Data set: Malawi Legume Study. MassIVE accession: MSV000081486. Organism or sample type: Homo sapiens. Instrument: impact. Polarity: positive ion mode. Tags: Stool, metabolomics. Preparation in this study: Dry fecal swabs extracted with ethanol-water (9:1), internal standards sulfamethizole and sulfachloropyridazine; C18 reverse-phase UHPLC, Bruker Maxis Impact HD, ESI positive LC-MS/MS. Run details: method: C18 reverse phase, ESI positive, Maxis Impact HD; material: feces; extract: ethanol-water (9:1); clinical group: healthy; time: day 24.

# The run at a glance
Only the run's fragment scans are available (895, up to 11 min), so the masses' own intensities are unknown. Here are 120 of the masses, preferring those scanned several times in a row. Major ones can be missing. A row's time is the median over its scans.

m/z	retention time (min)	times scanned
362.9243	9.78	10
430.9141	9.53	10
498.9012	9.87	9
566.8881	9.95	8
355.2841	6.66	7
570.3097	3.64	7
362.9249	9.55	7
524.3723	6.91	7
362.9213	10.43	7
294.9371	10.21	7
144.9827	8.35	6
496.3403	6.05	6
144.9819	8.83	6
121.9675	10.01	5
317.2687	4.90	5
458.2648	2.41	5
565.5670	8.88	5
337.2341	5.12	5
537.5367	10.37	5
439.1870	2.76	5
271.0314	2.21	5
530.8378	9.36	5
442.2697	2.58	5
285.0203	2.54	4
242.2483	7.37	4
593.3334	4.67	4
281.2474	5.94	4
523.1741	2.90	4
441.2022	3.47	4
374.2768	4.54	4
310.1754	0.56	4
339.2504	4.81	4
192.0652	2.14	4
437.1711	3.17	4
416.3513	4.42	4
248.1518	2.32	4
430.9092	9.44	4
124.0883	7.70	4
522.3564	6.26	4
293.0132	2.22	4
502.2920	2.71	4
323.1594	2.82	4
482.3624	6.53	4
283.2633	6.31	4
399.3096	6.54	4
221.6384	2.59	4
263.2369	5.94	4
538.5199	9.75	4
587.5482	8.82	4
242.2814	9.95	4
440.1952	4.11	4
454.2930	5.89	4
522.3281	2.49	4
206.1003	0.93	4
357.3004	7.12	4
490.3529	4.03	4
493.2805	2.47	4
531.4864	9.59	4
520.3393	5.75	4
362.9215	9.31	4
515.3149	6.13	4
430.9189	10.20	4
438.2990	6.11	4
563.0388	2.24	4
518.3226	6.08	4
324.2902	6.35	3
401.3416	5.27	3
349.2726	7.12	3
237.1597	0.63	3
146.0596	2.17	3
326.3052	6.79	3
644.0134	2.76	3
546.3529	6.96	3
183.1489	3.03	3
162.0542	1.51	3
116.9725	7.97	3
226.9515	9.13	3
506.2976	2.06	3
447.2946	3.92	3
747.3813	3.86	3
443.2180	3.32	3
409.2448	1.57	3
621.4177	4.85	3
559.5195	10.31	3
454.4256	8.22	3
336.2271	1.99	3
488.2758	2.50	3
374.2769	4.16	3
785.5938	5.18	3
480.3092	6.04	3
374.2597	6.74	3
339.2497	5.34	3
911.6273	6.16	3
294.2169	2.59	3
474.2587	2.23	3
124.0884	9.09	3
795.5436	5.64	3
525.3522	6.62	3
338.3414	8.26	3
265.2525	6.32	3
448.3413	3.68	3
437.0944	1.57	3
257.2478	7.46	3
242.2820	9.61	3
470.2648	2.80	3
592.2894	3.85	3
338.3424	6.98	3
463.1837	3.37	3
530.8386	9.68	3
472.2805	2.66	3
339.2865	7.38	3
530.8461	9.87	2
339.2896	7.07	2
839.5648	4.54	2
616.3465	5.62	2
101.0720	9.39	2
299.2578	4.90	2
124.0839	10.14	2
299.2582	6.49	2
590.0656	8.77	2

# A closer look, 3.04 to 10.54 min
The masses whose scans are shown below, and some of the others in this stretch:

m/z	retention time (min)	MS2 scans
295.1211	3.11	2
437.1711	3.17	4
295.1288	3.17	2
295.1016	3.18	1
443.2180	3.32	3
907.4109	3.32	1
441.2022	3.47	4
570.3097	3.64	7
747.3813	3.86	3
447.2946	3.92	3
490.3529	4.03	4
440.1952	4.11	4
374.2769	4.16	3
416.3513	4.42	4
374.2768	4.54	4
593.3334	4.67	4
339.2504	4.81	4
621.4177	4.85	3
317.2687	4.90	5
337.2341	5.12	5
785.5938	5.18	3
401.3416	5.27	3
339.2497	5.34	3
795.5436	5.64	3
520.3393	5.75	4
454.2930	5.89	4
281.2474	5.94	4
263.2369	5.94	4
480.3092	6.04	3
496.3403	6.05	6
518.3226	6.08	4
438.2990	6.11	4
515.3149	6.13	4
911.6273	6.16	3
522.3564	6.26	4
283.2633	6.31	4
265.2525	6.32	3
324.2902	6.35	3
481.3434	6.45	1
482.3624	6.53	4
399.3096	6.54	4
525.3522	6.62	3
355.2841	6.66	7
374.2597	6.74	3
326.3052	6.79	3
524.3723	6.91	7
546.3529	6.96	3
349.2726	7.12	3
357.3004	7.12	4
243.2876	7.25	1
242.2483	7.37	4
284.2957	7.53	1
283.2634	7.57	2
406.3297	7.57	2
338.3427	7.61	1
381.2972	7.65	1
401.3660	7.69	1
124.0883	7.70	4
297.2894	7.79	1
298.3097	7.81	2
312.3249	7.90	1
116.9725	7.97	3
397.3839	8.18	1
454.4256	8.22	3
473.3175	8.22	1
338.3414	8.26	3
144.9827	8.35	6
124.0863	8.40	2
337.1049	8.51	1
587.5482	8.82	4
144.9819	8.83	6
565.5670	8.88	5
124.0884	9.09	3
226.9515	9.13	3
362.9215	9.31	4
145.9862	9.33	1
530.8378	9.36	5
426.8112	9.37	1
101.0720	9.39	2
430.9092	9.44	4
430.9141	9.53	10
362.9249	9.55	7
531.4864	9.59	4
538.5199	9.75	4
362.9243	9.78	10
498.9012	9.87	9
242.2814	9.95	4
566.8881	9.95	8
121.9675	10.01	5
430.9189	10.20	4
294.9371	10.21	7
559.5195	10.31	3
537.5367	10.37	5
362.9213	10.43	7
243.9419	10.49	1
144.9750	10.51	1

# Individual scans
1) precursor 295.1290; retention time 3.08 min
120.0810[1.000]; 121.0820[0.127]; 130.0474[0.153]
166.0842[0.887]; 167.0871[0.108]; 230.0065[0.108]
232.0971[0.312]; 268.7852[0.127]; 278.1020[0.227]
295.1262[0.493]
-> Tentatively Glutamylphenylalanine, NC(CCC(=O)NC(Cc1ccccc1)C(=O)O)C(=O)O (C14H18N2O5, [M+H]+). (p = 0.58). Class: Carboxylic acids and derivatives.
Fragment ions: 295.1262 C14H19N2O5+ precursor; 278.1020 C14H16NO5+ (loss of NH3); 232.0971 C13H14NO3+ (loss of CH5NO2); 120.0810 C8H10N+
Candidates for C14H18N2O5 [M+H]+, with the chance of each: Glutamylphenylalanine, NC(CCC(=O)NC(Cc1ccccc1)C(=O)O)C(=O)O 58%; other 42%

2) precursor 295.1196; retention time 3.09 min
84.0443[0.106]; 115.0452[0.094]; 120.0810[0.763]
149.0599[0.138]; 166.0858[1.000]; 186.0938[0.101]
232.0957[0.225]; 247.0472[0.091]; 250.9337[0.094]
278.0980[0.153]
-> Fragments with one fitting formula: 120.0810 C8H10N+, 84.0443 C4H6NO+. Formula candidates: C16H15N4O2+ 0.09. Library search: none.

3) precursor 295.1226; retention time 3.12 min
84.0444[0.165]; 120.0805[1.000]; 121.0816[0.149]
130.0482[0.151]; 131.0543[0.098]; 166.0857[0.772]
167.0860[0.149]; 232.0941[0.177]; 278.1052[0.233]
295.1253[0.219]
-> Fragments with one fitting formula: 120.0805 C8H10N+, 84.0444 C4H6NO+. Formula candidates: C13H19N4O2S+ 0.08. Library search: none.

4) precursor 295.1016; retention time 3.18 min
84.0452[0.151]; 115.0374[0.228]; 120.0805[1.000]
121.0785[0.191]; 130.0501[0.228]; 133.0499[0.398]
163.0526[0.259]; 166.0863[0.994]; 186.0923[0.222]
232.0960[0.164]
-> Precursor loses C6H10O5 to 133.0499, C6H12O6 to 115.0374. Fragments with one fitting formula: 130.0501 C5H8NO3+, 84.0452 C4H6NO+. Formula: undetermined. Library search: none.

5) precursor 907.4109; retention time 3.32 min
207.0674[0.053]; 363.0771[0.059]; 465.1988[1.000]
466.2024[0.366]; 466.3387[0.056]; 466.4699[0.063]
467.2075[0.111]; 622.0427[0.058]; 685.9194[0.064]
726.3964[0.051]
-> Ion C48H60N4NaO12+, likely [2M+Na]+ of C24H30N2O6; structure open. This ion alone may not settle the call. (p = 0.75).
Fragment ions: 207.0674 C12H7N4+

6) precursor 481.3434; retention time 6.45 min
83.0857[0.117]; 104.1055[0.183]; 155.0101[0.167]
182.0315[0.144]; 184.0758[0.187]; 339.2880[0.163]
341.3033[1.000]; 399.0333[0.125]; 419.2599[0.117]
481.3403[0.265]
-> Fragments with one fitting formula: 83.0857 C6H11+. Formula: undetermined. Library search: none.

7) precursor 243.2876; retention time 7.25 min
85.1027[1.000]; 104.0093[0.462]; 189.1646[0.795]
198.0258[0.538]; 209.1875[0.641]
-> Ion formula probably C16H36N+. The selected precursor is its M+1 isotope peak.

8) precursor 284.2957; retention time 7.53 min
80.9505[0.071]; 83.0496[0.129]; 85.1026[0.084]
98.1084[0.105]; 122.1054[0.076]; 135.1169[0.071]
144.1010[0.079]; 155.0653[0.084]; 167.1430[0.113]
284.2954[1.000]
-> Ion formula probably C18H38NO+. This scan alone may not settle the call.

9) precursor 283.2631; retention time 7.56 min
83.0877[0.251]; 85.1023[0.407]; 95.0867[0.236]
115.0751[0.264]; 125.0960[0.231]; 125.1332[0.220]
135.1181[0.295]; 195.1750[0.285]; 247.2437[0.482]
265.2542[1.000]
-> Composition C18H35O2+; not identified further.

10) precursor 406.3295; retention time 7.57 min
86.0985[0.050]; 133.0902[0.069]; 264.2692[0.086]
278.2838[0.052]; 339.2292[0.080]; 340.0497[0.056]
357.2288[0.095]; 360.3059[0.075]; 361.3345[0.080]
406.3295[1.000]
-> Ion formula probably C25H44NO3+. This scan alone may not settle the call.

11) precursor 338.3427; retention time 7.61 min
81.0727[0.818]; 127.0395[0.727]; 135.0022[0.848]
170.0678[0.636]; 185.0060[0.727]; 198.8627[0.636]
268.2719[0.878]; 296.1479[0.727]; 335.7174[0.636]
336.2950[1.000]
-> Ion formula probably C22H44NO+. This scan alone may not settle the call.

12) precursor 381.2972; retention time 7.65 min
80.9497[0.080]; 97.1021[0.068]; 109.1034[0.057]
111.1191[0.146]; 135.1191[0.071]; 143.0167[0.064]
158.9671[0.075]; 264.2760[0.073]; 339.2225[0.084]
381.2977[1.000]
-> Composition C21H42NaO4+; not identified further. This ion alone may not settle the call.

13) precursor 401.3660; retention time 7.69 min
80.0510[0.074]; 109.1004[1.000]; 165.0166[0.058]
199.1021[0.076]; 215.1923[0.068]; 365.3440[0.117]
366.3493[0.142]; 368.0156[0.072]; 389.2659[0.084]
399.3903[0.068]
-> Precursor loses 2 H2O to 365.3440. Fragments with one fitting formula: 109.1004 C8H13+. Formula: undetermined. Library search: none.

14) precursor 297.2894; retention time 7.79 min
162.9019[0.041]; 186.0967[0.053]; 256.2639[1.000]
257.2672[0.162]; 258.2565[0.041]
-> Ion formula probably C18H37N2O+. This scan alone may not settle the call. (p = 0.69).
Fragment ions: 256.2639 C16H34NO+ (loss of C2H3N)

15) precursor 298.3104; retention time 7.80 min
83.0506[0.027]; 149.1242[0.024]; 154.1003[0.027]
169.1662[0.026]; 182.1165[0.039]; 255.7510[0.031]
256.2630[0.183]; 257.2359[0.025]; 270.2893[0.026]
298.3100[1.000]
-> Composition C19H40NO+; not identified further.

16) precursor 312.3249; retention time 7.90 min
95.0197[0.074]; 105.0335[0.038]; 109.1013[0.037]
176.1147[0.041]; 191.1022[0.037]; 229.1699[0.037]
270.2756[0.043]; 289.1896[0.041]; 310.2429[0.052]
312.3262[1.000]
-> Ion formula probably C20H42NO+. This scan alone may not settle the call.

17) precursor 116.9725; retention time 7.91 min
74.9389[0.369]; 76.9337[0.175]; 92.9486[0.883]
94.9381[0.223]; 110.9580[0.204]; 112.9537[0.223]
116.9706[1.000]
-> Likely inorganic or metal-containing ion. (p = 0.80)

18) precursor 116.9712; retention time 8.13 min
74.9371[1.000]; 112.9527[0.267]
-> Likely inorganic or metal-containing ion. This scan alone may not settle the call. (p = 0.77)

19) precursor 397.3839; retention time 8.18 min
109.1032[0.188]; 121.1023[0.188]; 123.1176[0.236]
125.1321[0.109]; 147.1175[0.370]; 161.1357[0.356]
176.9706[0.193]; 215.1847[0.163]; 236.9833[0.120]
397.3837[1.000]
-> Ion formula probably C29H49+.

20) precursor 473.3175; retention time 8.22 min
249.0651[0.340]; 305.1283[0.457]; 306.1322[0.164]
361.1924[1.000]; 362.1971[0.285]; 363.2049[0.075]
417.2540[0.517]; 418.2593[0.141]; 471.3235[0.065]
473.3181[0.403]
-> Ion C29H46O3P+, likely [M+H]+ of C29H45O3P; structure open. (p = 0.76). Class: Benzene and substituted derivatives. This scan alone may not settle the call.
Fragment ions: 473.3181 C29H46O3P+ precursor; 417.2540 C25H38O3P+ (loss of C4H8); 361.1924 C21H30O3P+
Candidates for C29H45O3P [M+H]+, with the chance of each: bis(2,4-ditert-butylphenyl) methyl phosphite, COP(Oc1ccc(C(C)(C)C)cc1C(C)(C)C)Oc1ccc(C(C)(C)C)cc1C(C)(C)C 17%; CC(C)(C)c1ccc(OP(C)(=O)Oc2ccc(C(C)(C)C)cc2C(C)(C)C)c(C(C)(C)C)c1 15%; other 68%

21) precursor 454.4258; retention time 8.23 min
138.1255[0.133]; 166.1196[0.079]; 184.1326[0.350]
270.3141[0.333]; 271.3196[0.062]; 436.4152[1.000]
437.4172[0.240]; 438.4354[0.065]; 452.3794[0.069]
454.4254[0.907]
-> Ion C28H56NO3+, likely [M+H]+ of C28H55NO3; structure open. This scan alone may not settle the call. (p = 0.75).
Fragment ions: 454.4254 C28H56NO3+ precursor; 436.4152 C28H54NO2+ (loss of H2O); 184.1326 C10H18NO2+
Candidates for C28H55NO3 [M+H]+, with the chance of each: 10-(octadecylamino)-10-oxodecanoic acid, CCCCCCCCCCCCCCCCCCNC(=O)CCCCCCCCC(=O)O 13%; 4-(didodecylamino)-4-oxobutanoic acid, CCCCCCCCCCCCN(CCCCCCCCCCCC)C(=O)CCC(=O)O 3%; other 84%

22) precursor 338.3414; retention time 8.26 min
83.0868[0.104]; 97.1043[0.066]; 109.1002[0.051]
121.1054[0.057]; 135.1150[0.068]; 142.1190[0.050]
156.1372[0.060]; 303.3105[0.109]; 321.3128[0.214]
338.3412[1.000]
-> Composition C22H44NO+; not identified further. This scan alone may not settle the call.

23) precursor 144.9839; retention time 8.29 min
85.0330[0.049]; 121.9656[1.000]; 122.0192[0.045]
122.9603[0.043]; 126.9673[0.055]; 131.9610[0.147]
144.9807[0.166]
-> Likely inorganic or metal-containing ion. This scan alone may not settle the call. (p = 0.77)

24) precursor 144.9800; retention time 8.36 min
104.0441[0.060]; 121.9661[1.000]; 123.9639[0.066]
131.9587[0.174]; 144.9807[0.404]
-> Likely inorganic or metal-containing ion. (p = 0.80)

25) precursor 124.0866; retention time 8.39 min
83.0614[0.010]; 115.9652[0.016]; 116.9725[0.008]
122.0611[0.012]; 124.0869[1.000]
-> Composition C6H10N3+; not identified further. This scan alone may not settle the call.

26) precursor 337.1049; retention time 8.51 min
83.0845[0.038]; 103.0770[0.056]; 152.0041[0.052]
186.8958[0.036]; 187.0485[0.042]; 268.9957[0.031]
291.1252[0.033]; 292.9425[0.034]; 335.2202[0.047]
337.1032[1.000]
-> Ion formula probably C18H18NaO5+. This scan alone may not settle the call.

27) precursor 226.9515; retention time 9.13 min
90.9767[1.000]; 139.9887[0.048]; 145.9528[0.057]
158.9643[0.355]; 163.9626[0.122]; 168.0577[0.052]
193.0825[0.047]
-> Likely salt cluster ion. (p = 0.80)

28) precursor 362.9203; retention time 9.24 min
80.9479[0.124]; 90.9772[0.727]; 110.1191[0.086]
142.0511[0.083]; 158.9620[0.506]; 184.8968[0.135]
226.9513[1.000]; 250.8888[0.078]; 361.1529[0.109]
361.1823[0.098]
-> Likely inorganic or metal-containing ion. (p = 0.80)

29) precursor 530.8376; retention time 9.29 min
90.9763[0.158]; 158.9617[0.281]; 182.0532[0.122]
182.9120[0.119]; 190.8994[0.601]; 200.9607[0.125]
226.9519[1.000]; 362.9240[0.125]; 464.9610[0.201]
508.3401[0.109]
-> Likely inorganic or metal-containing ion. This scan alone may not settle the call. (p = 0.78)

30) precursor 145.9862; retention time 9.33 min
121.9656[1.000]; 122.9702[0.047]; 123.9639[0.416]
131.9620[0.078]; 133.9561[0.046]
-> Likely inorganic or metal-containing ion. (p = 0.80)

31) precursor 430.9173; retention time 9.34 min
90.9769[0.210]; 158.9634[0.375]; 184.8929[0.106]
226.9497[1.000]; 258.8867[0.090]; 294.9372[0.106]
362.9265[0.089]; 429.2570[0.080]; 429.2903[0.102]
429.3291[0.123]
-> Likely salt cluster ion. (p = 0.80)

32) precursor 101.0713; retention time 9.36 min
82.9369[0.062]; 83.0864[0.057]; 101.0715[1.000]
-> Ion formula probably C4H9N2O+. This scan alone may not settle the call.

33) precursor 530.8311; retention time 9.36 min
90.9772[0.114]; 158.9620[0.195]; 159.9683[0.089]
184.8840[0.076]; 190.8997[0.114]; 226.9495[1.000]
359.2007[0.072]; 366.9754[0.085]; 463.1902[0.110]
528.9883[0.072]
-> Likely inorganic or metal-containing ion. (p = 0.65)

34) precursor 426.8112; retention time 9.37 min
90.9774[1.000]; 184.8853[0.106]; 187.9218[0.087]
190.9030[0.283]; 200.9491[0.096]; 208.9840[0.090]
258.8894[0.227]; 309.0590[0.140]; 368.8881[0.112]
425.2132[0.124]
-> Likely inorganic or metal-containing ion. (p = 0.65)

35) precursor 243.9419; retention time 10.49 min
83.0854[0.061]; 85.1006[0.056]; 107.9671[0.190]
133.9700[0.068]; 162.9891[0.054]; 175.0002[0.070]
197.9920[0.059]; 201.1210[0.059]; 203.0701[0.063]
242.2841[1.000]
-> Formula: undetermined. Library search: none.

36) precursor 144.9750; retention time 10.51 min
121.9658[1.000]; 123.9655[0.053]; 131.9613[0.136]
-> Likely inorganic or metal-containing ion. This scan alone may not settle the call. (p = 0.78)

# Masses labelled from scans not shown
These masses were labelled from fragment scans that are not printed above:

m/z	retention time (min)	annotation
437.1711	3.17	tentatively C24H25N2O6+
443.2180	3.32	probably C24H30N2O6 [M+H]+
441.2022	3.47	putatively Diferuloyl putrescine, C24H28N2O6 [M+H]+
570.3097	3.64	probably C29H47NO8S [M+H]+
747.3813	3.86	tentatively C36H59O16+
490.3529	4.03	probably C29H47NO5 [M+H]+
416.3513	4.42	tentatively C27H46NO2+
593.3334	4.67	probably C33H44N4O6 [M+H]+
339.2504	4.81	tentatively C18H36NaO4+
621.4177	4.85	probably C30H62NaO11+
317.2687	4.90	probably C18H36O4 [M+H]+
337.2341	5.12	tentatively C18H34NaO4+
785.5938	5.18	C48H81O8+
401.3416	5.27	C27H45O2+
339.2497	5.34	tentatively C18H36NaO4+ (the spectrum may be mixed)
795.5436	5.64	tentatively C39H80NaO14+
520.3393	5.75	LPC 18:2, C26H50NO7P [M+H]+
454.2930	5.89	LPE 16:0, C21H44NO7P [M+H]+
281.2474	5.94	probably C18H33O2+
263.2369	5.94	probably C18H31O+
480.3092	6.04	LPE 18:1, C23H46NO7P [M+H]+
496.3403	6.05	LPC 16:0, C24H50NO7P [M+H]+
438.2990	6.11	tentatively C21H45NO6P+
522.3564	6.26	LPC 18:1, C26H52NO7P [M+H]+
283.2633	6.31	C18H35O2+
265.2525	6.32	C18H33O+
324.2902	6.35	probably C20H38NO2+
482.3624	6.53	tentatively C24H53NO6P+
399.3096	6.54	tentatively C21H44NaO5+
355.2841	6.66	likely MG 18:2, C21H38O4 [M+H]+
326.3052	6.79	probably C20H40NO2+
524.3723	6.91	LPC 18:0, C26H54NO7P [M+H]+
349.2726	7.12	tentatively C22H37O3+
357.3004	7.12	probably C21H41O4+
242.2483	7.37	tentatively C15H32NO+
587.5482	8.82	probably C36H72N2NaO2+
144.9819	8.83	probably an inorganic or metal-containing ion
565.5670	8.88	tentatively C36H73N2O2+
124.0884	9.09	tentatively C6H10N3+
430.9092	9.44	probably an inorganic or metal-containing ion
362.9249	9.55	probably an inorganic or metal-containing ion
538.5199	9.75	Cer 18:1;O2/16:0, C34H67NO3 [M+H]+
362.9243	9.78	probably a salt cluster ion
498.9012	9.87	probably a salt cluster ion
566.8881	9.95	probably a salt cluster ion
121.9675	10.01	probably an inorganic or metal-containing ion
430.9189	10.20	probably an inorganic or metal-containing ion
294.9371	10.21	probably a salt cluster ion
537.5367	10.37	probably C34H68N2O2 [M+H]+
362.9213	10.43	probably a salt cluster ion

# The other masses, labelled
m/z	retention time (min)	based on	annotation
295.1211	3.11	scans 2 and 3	unlabelled
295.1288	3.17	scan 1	tentatively Glutamylphenylalanine, C14H18N2O5 [M+H]+
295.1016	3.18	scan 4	unlabelled
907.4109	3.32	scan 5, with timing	probably [2M+Na]+ of the molecule that gives 443.2180 (C24H30N2O6)
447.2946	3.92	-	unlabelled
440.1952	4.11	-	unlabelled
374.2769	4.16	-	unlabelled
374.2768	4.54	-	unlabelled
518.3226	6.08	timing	probably [M+Na]+ of the molecule that gives 496.3403 (LPC 16:0)
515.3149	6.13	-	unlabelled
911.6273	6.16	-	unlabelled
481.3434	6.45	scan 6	unlabelled
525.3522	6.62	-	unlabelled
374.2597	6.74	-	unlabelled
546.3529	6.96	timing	probably [M+Na]+ of the molecule that gives 524.3723 (LPC 18:0)
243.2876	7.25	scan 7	perhaps an isotope peak of C16H36N+
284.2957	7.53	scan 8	tentatively C18H38NO+
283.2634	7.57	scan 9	probably C18H35O2+
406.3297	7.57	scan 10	tentatively C25H44NO3+
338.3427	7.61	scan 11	tentatively C22H44NO+
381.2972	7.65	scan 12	probably C21H42NaO4+
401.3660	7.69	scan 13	unlabelled
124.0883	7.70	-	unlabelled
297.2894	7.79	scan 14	tentatively C18H37N2O+
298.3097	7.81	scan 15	probably C19H40NO+
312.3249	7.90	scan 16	tentatively C20H42NO+
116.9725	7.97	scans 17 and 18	probably an inorganic or metal-containing ion
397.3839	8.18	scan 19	tentatively C29H49+
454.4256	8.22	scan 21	probably C28H55NO3 [M+H]+
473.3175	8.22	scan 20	probably C29H45O3P [M+H]+
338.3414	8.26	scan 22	probably C22H44NO+
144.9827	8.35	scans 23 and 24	probably an inorganic or metal-containing ion
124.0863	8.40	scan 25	probably C6H10N3+
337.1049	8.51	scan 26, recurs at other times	tentatively C18H18NaO5+ (perhaps background, or a peak's tail)
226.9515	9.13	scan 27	probably a salt cluster ion
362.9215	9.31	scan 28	probably an inorganic or metal-containing ion
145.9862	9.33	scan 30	probably an inorganic or metal-containing ion
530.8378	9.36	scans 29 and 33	probably an inorganic or metal-containing ion
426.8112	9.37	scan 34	probably an inorganic or metal-containing ion
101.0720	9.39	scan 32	tentatively C4H9N2O+
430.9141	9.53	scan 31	probably a salt cluster ion
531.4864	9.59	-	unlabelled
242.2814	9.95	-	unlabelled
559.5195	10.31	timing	probably [M+Na]+ of the molecule that gives 537.5367 (C34H68N2O2)
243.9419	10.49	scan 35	unlabelled
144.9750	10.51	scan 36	probably an inorganic or metal-containing ion

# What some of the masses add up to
- At 3.32 min, 2 masses probably come from one molecule, C24H30N2O6: 443.2180 [M+H]+ and 907.4109 [2M+Na]+.
- At 6.05 min, 2 masses probably come from one molecule, LPC 16:0 (C24H50NO7P): 496.3403 [M+H]+ and 518.3226 [M+Na]+.
- At 6.91 min, 2 masses probably come from one molecule, LPC 18:0 (C26H54NO7P): 524.3723 [M+H]+ and 546.3529 [M+Na]+.
- At 10.37 min, 2 masses probably come from one molecule, C34H68N2O2: 537.5367 [M+H]+ and 559.5195 [M+Na]+.